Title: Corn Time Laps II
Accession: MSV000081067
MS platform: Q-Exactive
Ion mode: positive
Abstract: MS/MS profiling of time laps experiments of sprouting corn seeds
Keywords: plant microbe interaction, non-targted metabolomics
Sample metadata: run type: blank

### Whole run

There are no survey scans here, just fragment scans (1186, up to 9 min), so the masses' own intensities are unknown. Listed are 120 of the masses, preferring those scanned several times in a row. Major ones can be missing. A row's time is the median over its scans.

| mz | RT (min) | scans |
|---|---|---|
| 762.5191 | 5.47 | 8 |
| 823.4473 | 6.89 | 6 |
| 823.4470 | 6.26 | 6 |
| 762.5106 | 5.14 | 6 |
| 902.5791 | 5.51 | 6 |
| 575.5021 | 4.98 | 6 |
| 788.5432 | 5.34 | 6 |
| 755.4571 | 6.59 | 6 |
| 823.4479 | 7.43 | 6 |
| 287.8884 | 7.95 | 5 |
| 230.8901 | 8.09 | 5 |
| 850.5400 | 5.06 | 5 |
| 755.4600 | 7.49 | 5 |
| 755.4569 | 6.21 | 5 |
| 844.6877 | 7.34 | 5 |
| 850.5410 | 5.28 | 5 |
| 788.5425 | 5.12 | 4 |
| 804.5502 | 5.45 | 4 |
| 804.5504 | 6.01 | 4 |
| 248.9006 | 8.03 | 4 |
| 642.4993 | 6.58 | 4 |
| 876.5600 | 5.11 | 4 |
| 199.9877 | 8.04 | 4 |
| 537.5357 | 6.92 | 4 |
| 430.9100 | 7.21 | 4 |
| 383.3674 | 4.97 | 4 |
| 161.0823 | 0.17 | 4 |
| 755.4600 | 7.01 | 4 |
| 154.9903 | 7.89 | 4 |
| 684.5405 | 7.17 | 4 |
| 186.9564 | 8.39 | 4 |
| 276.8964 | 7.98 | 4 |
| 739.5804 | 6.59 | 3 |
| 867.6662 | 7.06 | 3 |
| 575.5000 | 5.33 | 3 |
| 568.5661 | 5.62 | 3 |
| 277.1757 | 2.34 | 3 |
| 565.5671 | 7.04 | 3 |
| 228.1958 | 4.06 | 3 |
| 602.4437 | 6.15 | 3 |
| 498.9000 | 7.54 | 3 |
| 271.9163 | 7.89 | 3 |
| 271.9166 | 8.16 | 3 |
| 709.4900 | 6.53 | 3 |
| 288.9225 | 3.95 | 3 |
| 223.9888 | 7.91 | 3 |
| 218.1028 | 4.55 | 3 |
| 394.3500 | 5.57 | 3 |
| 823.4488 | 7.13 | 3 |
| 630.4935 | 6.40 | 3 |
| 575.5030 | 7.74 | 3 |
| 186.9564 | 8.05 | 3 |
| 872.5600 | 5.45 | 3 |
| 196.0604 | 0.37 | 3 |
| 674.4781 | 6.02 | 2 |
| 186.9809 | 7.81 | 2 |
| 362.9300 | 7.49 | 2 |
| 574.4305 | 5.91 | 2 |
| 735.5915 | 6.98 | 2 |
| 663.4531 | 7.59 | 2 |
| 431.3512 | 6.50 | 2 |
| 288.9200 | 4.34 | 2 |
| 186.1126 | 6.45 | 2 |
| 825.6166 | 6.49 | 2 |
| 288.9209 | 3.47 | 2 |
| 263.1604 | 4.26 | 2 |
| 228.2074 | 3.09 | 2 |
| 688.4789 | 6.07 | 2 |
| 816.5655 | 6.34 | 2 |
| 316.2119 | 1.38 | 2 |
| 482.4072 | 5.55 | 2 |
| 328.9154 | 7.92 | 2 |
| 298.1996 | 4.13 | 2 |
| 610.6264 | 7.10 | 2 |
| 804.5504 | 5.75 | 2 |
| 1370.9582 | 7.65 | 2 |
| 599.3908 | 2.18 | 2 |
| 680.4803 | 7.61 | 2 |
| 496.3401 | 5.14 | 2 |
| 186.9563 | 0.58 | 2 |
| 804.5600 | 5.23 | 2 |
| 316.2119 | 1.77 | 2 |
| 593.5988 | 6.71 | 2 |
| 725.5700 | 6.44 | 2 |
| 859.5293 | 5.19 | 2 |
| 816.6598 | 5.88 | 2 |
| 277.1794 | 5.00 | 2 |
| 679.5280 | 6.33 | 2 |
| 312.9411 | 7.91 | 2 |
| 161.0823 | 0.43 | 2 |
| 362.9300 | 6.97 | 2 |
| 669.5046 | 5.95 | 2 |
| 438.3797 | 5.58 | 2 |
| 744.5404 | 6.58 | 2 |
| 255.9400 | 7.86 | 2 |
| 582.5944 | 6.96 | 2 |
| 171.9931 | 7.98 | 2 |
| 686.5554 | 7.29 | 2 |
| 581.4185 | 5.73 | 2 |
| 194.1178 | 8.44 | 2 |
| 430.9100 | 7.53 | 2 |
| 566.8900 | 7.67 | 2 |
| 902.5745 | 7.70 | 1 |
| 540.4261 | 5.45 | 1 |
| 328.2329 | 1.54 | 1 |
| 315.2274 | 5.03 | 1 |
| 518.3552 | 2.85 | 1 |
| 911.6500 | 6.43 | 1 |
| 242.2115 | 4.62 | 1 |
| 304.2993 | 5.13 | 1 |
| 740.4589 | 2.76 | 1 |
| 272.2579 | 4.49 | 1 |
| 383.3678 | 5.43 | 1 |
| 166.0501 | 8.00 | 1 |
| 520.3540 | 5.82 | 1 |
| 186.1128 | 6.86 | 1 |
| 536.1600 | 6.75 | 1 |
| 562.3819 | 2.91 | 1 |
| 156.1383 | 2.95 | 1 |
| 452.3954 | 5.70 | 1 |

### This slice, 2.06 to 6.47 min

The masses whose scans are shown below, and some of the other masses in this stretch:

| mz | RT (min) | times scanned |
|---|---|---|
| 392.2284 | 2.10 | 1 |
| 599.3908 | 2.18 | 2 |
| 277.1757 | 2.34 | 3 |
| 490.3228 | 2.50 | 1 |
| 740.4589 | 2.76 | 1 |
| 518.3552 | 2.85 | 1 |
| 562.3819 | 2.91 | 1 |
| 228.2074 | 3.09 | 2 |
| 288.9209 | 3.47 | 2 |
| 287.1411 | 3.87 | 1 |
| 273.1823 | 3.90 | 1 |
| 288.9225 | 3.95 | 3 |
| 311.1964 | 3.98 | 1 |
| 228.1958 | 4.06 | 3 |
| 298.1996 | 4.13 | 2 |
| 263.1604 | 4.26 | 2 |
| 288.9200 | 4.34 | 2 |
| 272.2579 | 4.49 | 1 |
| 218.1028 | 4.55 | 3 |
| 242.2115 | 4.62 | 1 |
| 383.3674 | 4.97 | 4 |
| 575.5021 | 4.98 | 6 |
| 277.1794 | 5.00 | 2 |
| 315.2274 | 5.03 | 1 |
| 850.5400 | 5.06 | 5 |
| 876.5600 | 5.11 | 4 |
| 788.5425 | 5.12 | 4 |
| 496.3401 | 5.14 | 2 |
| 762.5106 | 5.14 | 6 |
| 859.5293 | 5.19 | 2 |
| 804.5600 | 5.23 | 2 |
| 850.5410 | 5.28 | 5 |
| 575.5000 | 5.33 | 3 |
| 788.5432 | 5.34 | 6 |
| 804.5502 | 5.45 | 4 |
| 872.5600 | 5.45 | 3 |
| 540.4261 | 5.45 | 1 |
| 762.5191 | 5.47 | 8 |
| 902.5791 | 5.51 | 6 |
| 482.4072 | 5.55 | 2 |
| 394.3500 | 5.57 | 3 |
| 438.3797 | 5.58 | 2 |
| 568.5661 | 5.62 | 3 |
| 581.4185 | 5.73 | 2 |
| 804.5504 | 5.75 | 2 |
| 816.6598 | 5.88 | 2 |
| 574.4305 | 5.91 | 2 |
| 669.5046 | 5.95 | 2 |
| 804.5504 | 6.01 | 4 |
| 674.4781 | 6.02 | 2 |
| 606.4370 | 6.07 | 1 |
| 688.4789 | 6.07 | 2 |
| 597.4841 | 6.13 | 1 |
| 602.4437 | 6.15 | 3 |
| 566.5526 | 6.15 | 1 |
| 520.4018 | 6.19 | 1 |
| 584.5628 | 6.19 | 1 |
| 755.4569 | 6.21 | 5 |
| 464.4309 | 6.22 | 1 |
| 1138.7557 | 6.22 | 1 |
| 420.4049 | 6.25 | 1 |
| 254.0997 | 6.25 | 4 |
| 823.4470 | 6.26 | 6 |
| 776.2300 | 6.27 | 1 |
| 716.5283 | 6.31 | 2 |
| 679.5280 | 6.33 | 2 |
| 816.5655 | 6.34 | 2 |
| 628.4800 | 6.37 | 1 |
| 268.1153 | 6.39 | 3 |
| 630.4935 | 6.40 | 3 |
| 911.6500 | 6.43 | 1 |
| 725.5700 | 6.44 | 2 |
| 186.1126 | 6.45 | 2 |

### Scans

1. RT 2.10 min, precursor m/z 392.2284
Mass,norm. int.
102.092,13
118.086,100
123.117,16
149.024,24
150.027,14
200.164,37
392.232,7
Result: Ranked ion formulas (unconfirmed): C18H34NO8+, score 0.84. Assuming C18H34NO8+: assigned ions: 200.164 C11H22NO2+, 149.024 C8H5O3+, 123.117 C9H15+.

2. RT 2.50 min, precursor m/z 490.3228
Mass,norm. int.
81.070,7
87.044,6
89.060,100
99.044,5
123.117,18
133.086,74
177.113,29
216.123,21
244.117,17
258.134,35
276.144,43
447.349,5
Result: Best ion formula, uncertain: C21H48NO11+. Confidence 0.61.
Peak formulas, by exact mass:
- m/z 81.070 C6H9+
- m/z 87.044 C4H7O2+
- m/z 89.060 C4H9O2+
- m/z 99.044 C5H7O2+
- m/z 123.117 C9H15+
- m/z 133.086 C6H13O3+
- m/z 177.113 C8H17O4+
- m/z 216.123 C10H18NO4+
- m/z 244.117 C11H18NO5+
- m/z 258.134 C12H20NO5+

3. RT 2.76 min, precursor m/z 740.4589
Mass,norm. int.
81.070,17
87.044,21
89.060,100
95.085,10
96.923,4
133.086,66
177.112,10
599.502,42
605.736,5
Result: [M+NH4]+ of C32H66O17, probably HO-PEG16-OH, OCCOCCOCCOCCOCCOCCOCCOCCOCCOCCOCCOCCOCCOCCOCCOCCO. Confidence 0.80. Class: Organooxygen compounds.
Candidates for C32H66O17 [M+NH4]+, with the chance of each:
- 0.80 HO-PEG16-OH, OCCOCCOCCOCCOCCOCCOCCOCCOCCOCCOCCOCCOCCOCCOCCOCCO
- 0.20 not listed
Peak formulas, by exact mass:
- m/z 81.070 C6H9+
- m/z 87.044 C4H7O2+
- m/z 89.060 C4H9O2+ from *CCOCCO
- m/z 95.085 C7H11+
- m/z 133.086 C6H13O3+ from *CCOCCOCCO
- m/z 177.112 C8H17O4+ from *CCOCCOCCOCCO

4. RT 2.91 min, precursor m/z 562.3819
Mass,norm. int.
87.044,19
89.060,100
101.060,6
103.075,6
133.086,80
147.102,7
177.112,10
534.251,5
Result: C25H56NO12+; most likely C25H52O12 as [M+NH4]+. No structure assigned. Confidence 0.99. Class: Organooxygen compounds.
Candidates for C25H52O12 [M+NH4]+, with the chance of each:
- 0.06 CC(C)OCCOCCOCCOCCOCCOCCOCCOCCOCCOCCOCCO
- 0.05 CCOCCOCCOCCOCCOCCOCCOCCOCCOCCOCCOCCOC
- 0.04 CC(COCCOCCOCCOCCOCCO)OCC(C)OCC(C)OCCOCCOCCO (in silico)
- 0.85 not listed
Peak formulas, by exact mass:
- m/z 87.044 C4H7O2+
- m/z 89.060 C4H9O2+
- m/z 101.060 C5H9O2+
- m/z 103.075 C5H11O2+
- m/z 133.086 C6H13O3+
- m/z 147.102 C7H15O3+
- m/z 177.112 C8H17O4+

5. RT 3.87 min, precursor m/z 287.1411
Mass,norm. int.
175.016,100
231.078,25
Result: C14H24O4P+; most likely C14H23O4P as [M+H]+. No structure assigned. Confidence 0.96.
Peak formulas, by exact mass:
- m/z 175.016 C6H8O4P+
- m/z 231.078 C10H16O4P+ (loss of C4H8)

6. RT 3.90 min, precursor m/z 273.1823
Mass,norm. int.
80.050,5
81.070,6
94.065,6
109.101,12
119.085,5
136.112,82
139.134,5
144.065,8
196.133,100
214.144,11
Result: C13H25N2O4+; most likely C13H21NO4 as [M+NH4]+. No structure assigned. Confidence 0.95.
Peak formulas, by exact mass:
- m/z 80.050 C5H6N+
- m/z 81.070 C6H9+
- m/z 94.065 C6H8N+
- m/z 109.101 C8H13+
- m/z 119.085 C9H11+
- m/z 136.112 C9H14N+
- m/z 144.065 C6H10NO3+
- m/z 196.133 C11H18NO2+ (loss of C2H7NO2)
- m/z 214.144 C11H20NO3+ (loss of C2H5NO)

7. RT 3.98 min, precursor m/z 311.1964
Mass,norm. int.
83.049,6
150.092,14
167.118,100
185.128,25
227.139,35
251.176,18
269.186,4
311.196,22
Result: Level 4: C16H26N2O4 | [M+H]+.
Peak formulas, by exact mass:
- m/z 83.049 C5H7O+
- m/z 150.092 C9H12NO+
- m/z 167.118 C9H15N2O+
- m/z 185.128 C9H17N2O2+
- m/z 227.139 C11H19N2O3+ (loss of C5H8O)
- m/z 251.176 C14H23N2O2+ (loss of C2H4O2)
- m/z 269.186 C14H25N2O3+ (loss of C2H2O)
- m/z 311.196 C16H27N2O4+ (precursor)

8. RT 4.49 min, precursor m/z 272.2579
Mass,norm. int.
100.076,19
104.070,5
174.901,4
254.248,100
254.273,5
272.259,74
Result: C16H34NO2+; most likely C16H33NO2 as [M+H]+. No structure assigned. Confidence 0.79.
Candidates for C16H33NO2 [M+H]+, with the chance of each:
- 0.11 CCCCCCCCCCCCN1CCOC(O)C1 (in silico)
- 0.89 not listed
Peak formulas, by exact mass:
- m/z 100.076 C5H10NO+
- m/z 104.070 C4H10NO2+
- m/z 254.248 C16H32NO+ (loss of H2O)
- m/z 272.259 C16H34NO2+ (precursor)

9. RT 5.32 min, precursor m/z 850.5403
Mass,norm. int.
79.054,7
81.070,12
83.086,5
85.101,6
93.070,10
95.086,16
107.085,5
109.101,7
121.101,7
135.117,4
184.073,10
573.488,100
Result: PI 34:3, C43H77O13P, [M+NH4]+; phosphatidylinositol by its class-specific fragments. Only the total of carbons and double bonds is known.
Peak formulas, by exact mass:
- m/z 79.054 C6H7+
- m/z 81.070 C6H9+
- m/z 83.086 C6H11+
- m/z 85.101 C6H13+
- m/z 93.070 C7H9+
- m/z 95.086 C7H11+
- m/z 107.085 C8H11+
- m/z 109.101 C8H13+
- m/z 121.101 C9H13+
- m/z 135.117 C10H15+
- m/z 573.488 C37H65O4+

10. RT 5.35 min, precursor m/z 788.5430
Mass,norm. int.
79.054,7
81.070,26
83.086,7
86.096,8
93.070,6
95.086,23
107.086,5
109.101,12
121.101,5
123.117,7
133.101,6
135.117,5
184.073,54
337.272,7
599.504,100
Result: The ion is C42H79NO10P+. Confidence 0.92. Class: Glycerophospholipids.
Peak formulas, by exact mass:
- m/z 79.054 C6H7+
- m/z 81.070 C6H9+
- m/z 83.086 C6H11+
- m/z 93.070 C7H9+
- m/z 95.086 C7H11+
- m/z 107.086 C8H11+
- m/z 109.101 C8H13+
- m/z 121.101 C9H13+
- m/z 123.117 C9H15+
- m/z 133.101 C10H13+
- m/z 135.117 C10H15+
- m/z 184.073 C5H15NO4P+
- m/z 599.504 C39H67O4+

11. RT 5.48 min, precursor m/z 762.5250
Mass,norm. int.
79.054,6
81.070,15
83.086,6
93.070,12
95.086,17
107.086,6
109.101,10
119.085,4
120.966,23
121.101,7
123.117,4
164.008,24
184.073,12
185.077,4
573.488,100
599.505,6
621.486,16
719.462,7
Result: phosphatidylglycerol (or its isomer BMP); PG 34:3; C40H73O10P; [M+NH4]+.
Peak formulas, by exact mass:
- m/z 79.054 C6H7+
- m/z 81.070 C6H9+
- m/z 83.086 C6H11+
- m/z 93.070 C7H9+
- m/z 95.086 C7H11+
- m/z 107.086 C8H11+
- m/z 109.101 C8H13+
- m/z 119.085 C9H11+
- m/z 121.101 C9H13+
- m/z 123.117 C9H15+
- m/z 573.488 C37H65O4+
- m/z 599.505 C39H67O4+
- m/z 621.486 C34H70O7P+

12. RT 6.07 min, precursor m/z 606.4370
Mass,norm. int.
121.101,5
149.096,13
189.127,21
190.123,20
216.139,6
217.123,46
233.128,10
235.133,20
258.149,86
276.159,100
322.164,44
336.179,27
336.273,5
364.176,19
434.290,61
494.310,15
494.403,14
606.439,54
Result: Ranked ion formulas (unconfirmed): C35H60NO7+, score 0.77. Assuming C35H60NO7+: peaks explained: 494.310 C27H44NO7+, 434.290 C25H40NO5+, 364.176 C19H26NO6+, 336.273 C17H38NO5+, 322.164 C17H24NO5+, 276.159 C16H22NO3+, 258.149 C16H20NO2+, 235.133 C14H19O3+, 217.123 C14H17O2+, 216.139 C14H18NO+, 190.123 C12H16NO+, 189.127 C13H17O+, 149.096 C10H13O+, 121.101 C9H13+.

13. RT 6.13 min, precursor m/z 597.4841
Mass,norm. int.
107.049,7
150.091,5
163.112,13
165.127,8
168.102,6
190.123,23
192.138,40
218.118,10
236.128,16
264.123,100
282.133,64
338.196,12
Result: Best ion formula, uncertain: C34H65N2O6+. Another ion of the same compound would help confirm this. Confidence 0.68.
Peak formulas, by exact mass:
- m/z 107.049 C7H7O+
- m/z 150.091 C9H12NO+
- m/z 163.112 C11H15O+
- m/z 165.127 C11H17O+
- m/z 168.102 C9H14NO2+
- m/z 190.123 C12H16NO+
- m/z 192.138 C12H18NO+
- m/z 218.118 C13H16NO2+
- m/z 236.128 C13H18NO3+
- m/z 264.123 C14H18NO4+
- m/z 282.133 C14H20NO5+

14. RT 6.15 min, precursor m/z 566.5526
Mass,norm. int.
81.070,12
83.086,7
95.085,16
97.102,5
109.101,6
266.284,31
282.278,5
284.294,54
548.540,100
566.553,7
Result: The ion is C36H72NO3+. Confidence 1.00. Class: Sphingolipids.
Peak formulas, by exact mass:
- m/z 81.070 C6H9+
- m/z 83.086 C6H11+
- m/z 95.085 C7H11+
- m/z 97.102 C7H13+
- m/z 109.101 C8H13+
- m/z 266.284 C18H36N+
- m/z 282.278 C18H36NO+
- m/z 284.294 C18H38NO+
- m/z 548.540 C36H70NO2+ (loss of H2O)
- m/z 566.553 C36H72NO3+ (precursor)

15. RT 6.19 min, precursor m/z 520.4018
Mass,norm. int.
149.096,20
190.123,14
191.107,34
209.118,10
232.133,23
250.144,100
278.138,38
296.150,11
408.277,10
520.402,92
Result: Best ion formula, uncertain: C31H54NO5+. Confidence 0.53.
Peak formulas, by exact mass:
- m/z 149.096 C10H13O+
- m/z 190.123 C12H16NO+
- m/z 191.107 C12H15O2+
- m/z 209.118 C12H17O3+
- m/z 232.133 C14H18NO2+
- m/z 250.144 C14H20NO3+
- m/z 278.138 C15H20NO4+
- m/z 296.150 C15H22NO5+
- m/z 520.402 C31H54NO5+ (precursor)

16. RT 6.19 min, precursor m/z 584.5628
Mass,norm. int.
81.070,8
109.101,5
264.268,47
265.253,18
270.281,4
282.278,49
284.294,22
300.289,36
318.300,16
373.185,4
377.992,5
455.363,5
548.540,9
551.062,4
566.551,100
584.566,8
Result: [M+H]+ of C36H73NO4. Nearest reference: Cer 36:0;O3; the fit is partial. Belongs to ceramide.
Peak formulas, by exact mass:
- m/z 109.101 C8H13+
- m/z 264.268 C18H34N+
- m/z 265.253 C18H33O+
- m/z 282.278 C18H36NO+
- m/z 284.294 C18H38NO+
- m/z 300.289 C18H38NO2+
- m/z 318.300 C18H40NO3+
- m/z 548.540 C36H70NO2+ (loss of 2 H2O)
- m/z 566.551 C36H72NO3+ (loss of H2O)
- m/z 584.566 C36H74NO4+ (precursor)

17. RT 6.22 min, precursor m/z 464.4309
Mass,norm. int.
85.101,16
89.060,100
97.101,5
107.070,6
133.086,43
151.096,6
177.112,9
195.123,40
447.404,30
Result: Tentatively 2-[2-[2-(2-octadecoxyethoxy)ethoxy]ethoxy]ethanol, CCCCCCCCCCCCCCCCCCOCCOCCOCCOCCO or a related isomer (C26H54O5, [M+NH4]+). Confidence 0.69. Class: Organooxygen compounds.
Peak formulas, by exact mass:
- m/z 85.101 C6H13+
- m/z 97.101 C7H13+
- m/z 107.070 C4H11O3+
- m/z 151.096 C6H15O4+
- m/z 195.123 C8H19O5+
- m/z 447.404 C26H55O5+ (loss of NH3)

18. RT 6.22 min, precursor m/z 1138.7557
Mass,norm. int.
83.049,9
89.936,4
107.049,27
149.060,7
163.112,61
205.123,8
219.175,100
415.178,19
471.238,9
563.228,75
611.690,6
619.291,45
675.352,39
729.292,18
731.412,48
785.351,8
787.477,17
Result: Best ion formula, uncertain: C69H104NO12+. Confidence 0.55.
Candidates for C69H100O12 [M+NH4]+, with the chance of each:
- 0.11 CC(C)(C)c1cc(CCC(=O)OC(OC(=O)CCc2cc(C(C)(C)C)c(O)c(C(C)(C)C)c2)(OC(=O)CCc2cc(C(C)(C)C)c(O)c(C(C)(C)C)c2)OC(=O)CCc2cc(C(C)(C)C)c(O)c(C(C)(C)C)c2)cc(C(C)(C)C)c1O
- 0.09 CC(C)(C)c1cc(CCC(=O)OCC(COC(=O)CCc2cc(C(C)(C)C)c(O)c(C(C)(C)C)c2)(COC(=O)CCc2cc(C(C)(C)C)c(O)c(C(C)(C)C)c2)COC(=O)CCc2cc(C(C)(C)C)c(O)c(C(C)(C)C)c2)ccc1O
- 0.80 not listed
Peak formulas, by exact mass:
- m/z 83.049 C5H7O+
- m/z 107.049 C7H7O+
- m/z 149.060 C9H9O2+
- m/z 163.112 C11H15O+
- m/z 205.123 C13H17O2+
- m/z 219.175 C15H23O+
- m/z 415.178 C26H25NO4+•
- m/z 471.238 C27H35O7+
- m/z 675.352 C40H51O9+
- m/z 729.292 C41H45O12+
- m/z 731.412 C44H59O9+
- m/z 785.351 C45H53O12+
- m/z 787.477 C48H67O9+

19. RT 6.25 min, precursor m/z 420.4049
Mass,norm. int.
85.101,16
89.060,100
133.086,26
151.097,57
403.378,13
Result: Tentatively 2-[2-(2-octadecoxyethoxy)ethoxy]ethanol, CCCCCCCCCCCCCCCCCCOCCOCCOCCO or a related isomer (C24H50O4, [M+NH4]+). Confidence 0.66. Class: Organooxygen compounds.
Peak formulas, by exact mass:
- m/z 85.101 C6H13+
- m/z 151.097 C6H15O4+
- m/z 403.378 C24H51O4+ (loss of NH3)

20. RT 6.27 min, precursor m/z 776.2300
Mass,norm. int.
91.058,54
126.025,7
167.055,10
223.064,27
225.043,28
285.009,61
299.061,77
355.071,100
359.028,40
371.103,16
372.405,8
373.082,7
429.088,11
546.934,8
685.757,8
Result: Likely siloxane background ion. Confidence 0.95.

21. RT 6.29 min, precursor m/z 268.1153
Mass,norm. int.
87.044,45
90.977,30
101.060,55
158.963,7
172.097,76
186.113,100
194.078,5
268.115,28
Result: Best ion formula, uncertain: C11H19NNaO5+. Another ion of the same compound would help confirm this. Confidence 0.55.
Peak formulas, by exact mass:
- m/z 87.044 C4H7O2+
- m/z 101.060 C5H9O2+
- m/z 172.097 C8H14NO3+ (loss of C3H5NaO2)
- m/z 186.113 C9H16NO3+ (loss of C2H3NaO2)
- m/z 194.078 C8H13NNaO3+ (loss of C3H6O2)
- m/z 268.115 C11H19NNaO5+ (precursor)

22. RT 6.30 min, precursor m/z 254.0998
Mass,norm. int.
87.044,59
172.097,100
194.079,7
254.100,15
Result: [M+Na]+ of C10H17NO5; best candidate, uncertain: 2-[acetyl(2-acetyloxyethyl)amino]ethyl acetate, CC(=O)OCCN(CCOC(C)=O)C(C)=O. Confidence 0.65. Class: Carboxylic acids and derivatives.
Candidates for C10H17NO5 [M+Na]+, with the chance of each:
- 0.65 2-[acetyl(2-acetyloxyethyl)amino]ethyl acetate, CC(=O)OCCN(CCOC(C)=O)C(C)=O
- 0.35 not listed
Peak formulas, by exact mass:
- m/z 87.044 C4H7O2+
- m/z 172.097 C8H14NO3+ (loss of C2H3NaO2)
- m/z 194.079 C8H13NNaO3+ (loss of C2H4O2)
- m/z 254.100 C10H17NNaO5+ (precursor)

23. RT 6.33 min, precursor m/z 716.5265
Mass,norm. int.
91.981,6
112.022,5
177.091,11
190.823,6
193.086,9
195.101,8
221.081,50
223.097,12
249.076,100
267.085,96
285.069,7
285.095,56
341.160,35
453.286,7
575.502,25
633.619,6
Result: Best ion formula, uncertain: C39H75NO8P+. This scan alone may not settle the call. Confidence 0.52.
Peak formulas, by exact mass:
- m/z 177.091 C11H13O2+
- m/z 193.086 C11H13O3+
- m/z 195.101 C11H15O3+
- m/z 221.081 C12H13O4+
- m/z 223.097 C12H15O4+
- m/z 249.076 C13H13O5+
- m/z 575.502 C37H67O4+

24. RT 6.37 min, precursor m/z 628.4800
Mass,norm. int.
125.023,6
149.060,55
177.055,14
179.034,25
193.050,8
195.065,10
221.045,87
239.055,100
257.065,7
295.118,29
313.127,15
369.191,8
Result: Best ion formula, uncertain: C35H66NO8+. Confidence 0.64.
Peak formulas, by exact mass:
- m/z 125.023 C6H5O3+
- m/z 149.060 C9H9O2+
- m/z 177.055 C10H9O3+
- m/z 179.034 C9H7O4+
- m/z 193.050 C10H9O4+
- m/z 195.065 C10H11O4+
- m/z 221.045 C11H9O5+
- m/z 239.055 C11H11O6+
- m/z 257.065 C11H13O7+
- m/z 295.118 C15H19O6+
- m/z 313.127 C15H21O7+

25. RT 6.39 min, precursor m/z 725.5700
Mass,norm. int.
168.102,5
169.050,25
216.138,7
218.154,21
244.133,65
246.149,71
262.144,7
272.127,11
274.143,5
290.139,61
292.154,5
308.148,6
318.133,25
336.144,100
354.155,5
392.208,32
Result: Ranked ion formulas (unconfirmed): C41H77N2O8+, score 0.21.

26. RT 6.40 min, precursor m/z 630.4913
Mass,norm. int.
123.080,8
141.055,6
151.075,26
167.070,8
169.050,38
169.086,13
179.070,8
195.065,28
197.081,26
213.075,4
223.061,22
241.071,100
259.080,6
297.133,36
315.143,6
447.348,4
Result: C35H68NO8+; most likely C35H64O8 as [M+NH4]+. No structure assigned. Confidence 0.82.
Peak formulas, by exact mass:
- m/z 123.080 C8H11O+
- m/z 141.055 C7H9O3+
- m/z 151.075 C9H11O2+
- m/z 167.070 C9H11O3+
- m/z 169.050 C8H9O4+
- m/z 169.086 C9H13O3+
- m/z 179.070 C10H11O3+
- m/z 195.065 C10H11O4+
- m/z 197.081 C10H13O4+
- m/z 213.075 C10H13O5+
- m/z 223.061 C11H11O5+
- m/z 241.071 C11H13O6+
- m/z 259.080 C11H15O7+
- m/z 297.133 C15H21O6+
- m/z 315.143 C15H23O7+

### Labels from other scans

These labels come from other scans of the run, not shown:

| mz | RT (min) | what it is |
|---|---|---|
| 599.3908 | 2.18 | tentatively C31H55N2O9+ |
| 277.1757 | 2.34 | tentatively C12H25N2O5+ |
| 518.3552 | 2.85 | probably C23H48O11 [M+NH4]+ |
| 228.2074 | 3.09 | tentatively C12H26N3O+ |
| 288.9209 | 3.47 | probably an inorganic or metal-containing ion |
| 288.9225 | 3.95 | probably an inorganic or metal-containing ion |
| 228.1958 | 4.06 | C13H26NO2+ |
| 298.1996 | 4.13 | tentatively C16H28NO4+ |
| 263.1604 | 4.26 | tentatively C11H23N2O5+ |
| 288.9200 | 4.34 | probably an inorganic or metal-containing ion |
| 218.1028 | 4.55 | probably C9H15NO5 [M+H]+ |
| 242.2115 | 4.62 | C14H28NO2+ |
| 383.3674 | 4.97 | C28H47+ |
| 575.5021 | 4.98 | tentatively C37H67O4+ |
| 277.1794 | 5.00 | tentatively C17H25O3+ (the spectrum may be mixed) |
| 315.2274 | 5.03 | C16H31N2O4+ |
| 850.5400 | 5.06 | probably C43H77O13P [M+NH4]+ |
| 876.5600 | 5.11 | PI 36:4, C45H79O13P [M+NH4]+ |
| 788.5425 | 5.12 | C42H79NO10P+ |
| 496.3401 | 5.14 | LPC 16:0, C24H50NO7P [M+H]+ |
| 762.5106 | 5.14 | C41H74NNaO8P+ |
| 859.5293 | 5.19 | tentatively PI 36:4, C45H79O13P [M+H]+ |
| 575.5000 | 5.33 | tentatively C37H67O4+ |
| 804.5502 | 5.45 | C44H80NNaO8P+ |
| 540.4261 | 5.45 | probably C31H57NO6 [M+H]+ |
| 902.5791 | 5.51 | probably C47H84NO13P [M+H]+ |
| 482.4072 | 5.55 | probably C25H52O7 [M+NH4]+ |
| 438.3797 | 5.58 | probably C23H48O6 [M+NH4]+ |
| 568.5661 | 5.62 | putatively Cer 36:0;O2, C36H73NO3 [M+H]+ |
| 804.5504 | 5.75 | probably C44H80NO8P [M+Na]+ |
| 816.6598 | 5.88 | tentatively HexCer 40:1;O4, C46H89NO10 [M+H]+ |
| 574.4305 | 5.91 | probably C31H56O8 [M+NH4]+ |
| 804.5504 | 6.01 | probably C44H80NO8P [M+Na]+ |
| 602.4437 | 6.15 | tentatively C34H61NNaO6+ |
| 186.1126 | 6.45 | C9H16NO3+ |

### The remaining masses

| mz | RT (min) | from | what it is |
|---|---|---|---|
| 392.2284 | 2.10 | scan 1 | unknown |
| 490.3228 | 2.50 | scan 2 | tentatively C21H48NO11+ |
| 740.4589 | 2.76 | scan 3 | likely HO-PEG16-OH, C32H66O17 [M+NH4]+, usually a lab contaminant |
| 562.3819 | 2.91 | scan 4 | probably C25H52O12 [M+NH4]+ |
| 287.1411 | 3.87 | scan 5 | probably C14H23O4P [M+H]+ |
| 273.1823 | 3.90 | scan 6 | probably C13H21NO4 [M+NH4]+ |
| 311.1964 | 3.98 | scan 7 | probably C16H26N2O4 [M+H]+ |
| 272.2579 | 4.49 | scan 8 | probably C16H33NO2 [M+H]+ |
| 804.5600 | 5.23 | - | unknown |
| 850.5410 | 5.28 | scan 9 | PI 34:3, C43H77O13P [M+NH4]+ |
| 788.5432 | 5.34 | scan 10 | C42H79NO10P+ |
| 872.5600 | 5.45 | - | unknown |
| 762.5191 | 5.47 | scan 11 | PG 34:3 or its isomer BMP, C40H73O10P [M+NH4]+ |
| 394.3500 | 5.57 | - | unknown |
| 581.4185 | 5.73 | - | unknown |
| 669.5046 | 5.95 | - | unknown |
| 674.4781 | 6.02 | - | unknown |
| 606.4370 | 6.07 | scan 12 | unknown |
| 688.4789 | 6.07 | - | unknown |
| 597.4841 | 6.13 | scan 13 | tentatively C34H65N2O6+ |
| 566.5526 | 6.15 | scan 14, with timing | probably [M+H-H2O]+ of the molecule that gives 584.5628 (tentatively Cer 36:0;O3 or an isomer) |
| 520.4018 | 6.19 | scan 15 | tentatively C31H54NO5+ |
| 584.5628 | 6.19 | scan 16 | tentatively Cer 36:0;O3 or an isomer, C36H73NO4 [M+H]+ |
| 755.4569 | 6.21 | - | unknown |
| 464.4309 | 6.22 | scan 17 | tentatively 2-[2-[2-(2-octadecoxyethoxy)ethoxy]ethoxy]ethanol or an isomer, C26H54O5 [M+NH4]+, usually a lab contaminant |
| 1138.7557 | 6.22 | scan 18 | tentatively C69H104NO12+ |
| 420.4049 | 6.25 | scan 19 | tentatively 2-[2-(2-octadecoxyethoxy)ethoxy]ethanol or an isomer, C24H50O4 [M+NH4]+, usually a lab contaminant |
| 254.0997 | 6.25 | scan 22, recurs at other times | tentatively 2-[acetyl(2-acetyloxyethyl)amino]ethyl acetate, C10H17NO5 [M+Na]+, usually a lab contaminant (perhaps background, or a peak's tail) |
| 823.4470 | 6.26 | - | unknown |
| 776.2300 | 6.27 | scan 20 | probably a siloxane background ion |
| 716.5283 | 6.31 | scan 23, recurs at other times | tentatively C39H75NO8P+ (perhaps background, or a peak's tail) |
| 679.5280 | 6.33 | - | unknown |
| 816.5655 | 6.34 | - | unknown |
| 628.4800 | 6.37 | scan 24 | tentatively C35H66NO8+ |
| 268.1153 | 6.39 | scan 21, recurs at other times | tentatively C11H19NNaO5+ (perhaps background, or a peak's tail) |
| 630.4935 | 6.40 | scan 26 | probably C35H64O8 [M+NH4]+ |
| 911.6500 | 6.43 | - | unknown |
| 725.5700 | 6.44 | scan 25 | unknown |

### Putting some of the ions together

- At 6.19 min, 2 masses probably come from one molecule, tentatively Cer 36:0;O3 or an isomer (C36H73NO4): 584.5628 [M+H]+ and 566.5526 [M+H-H2O]+.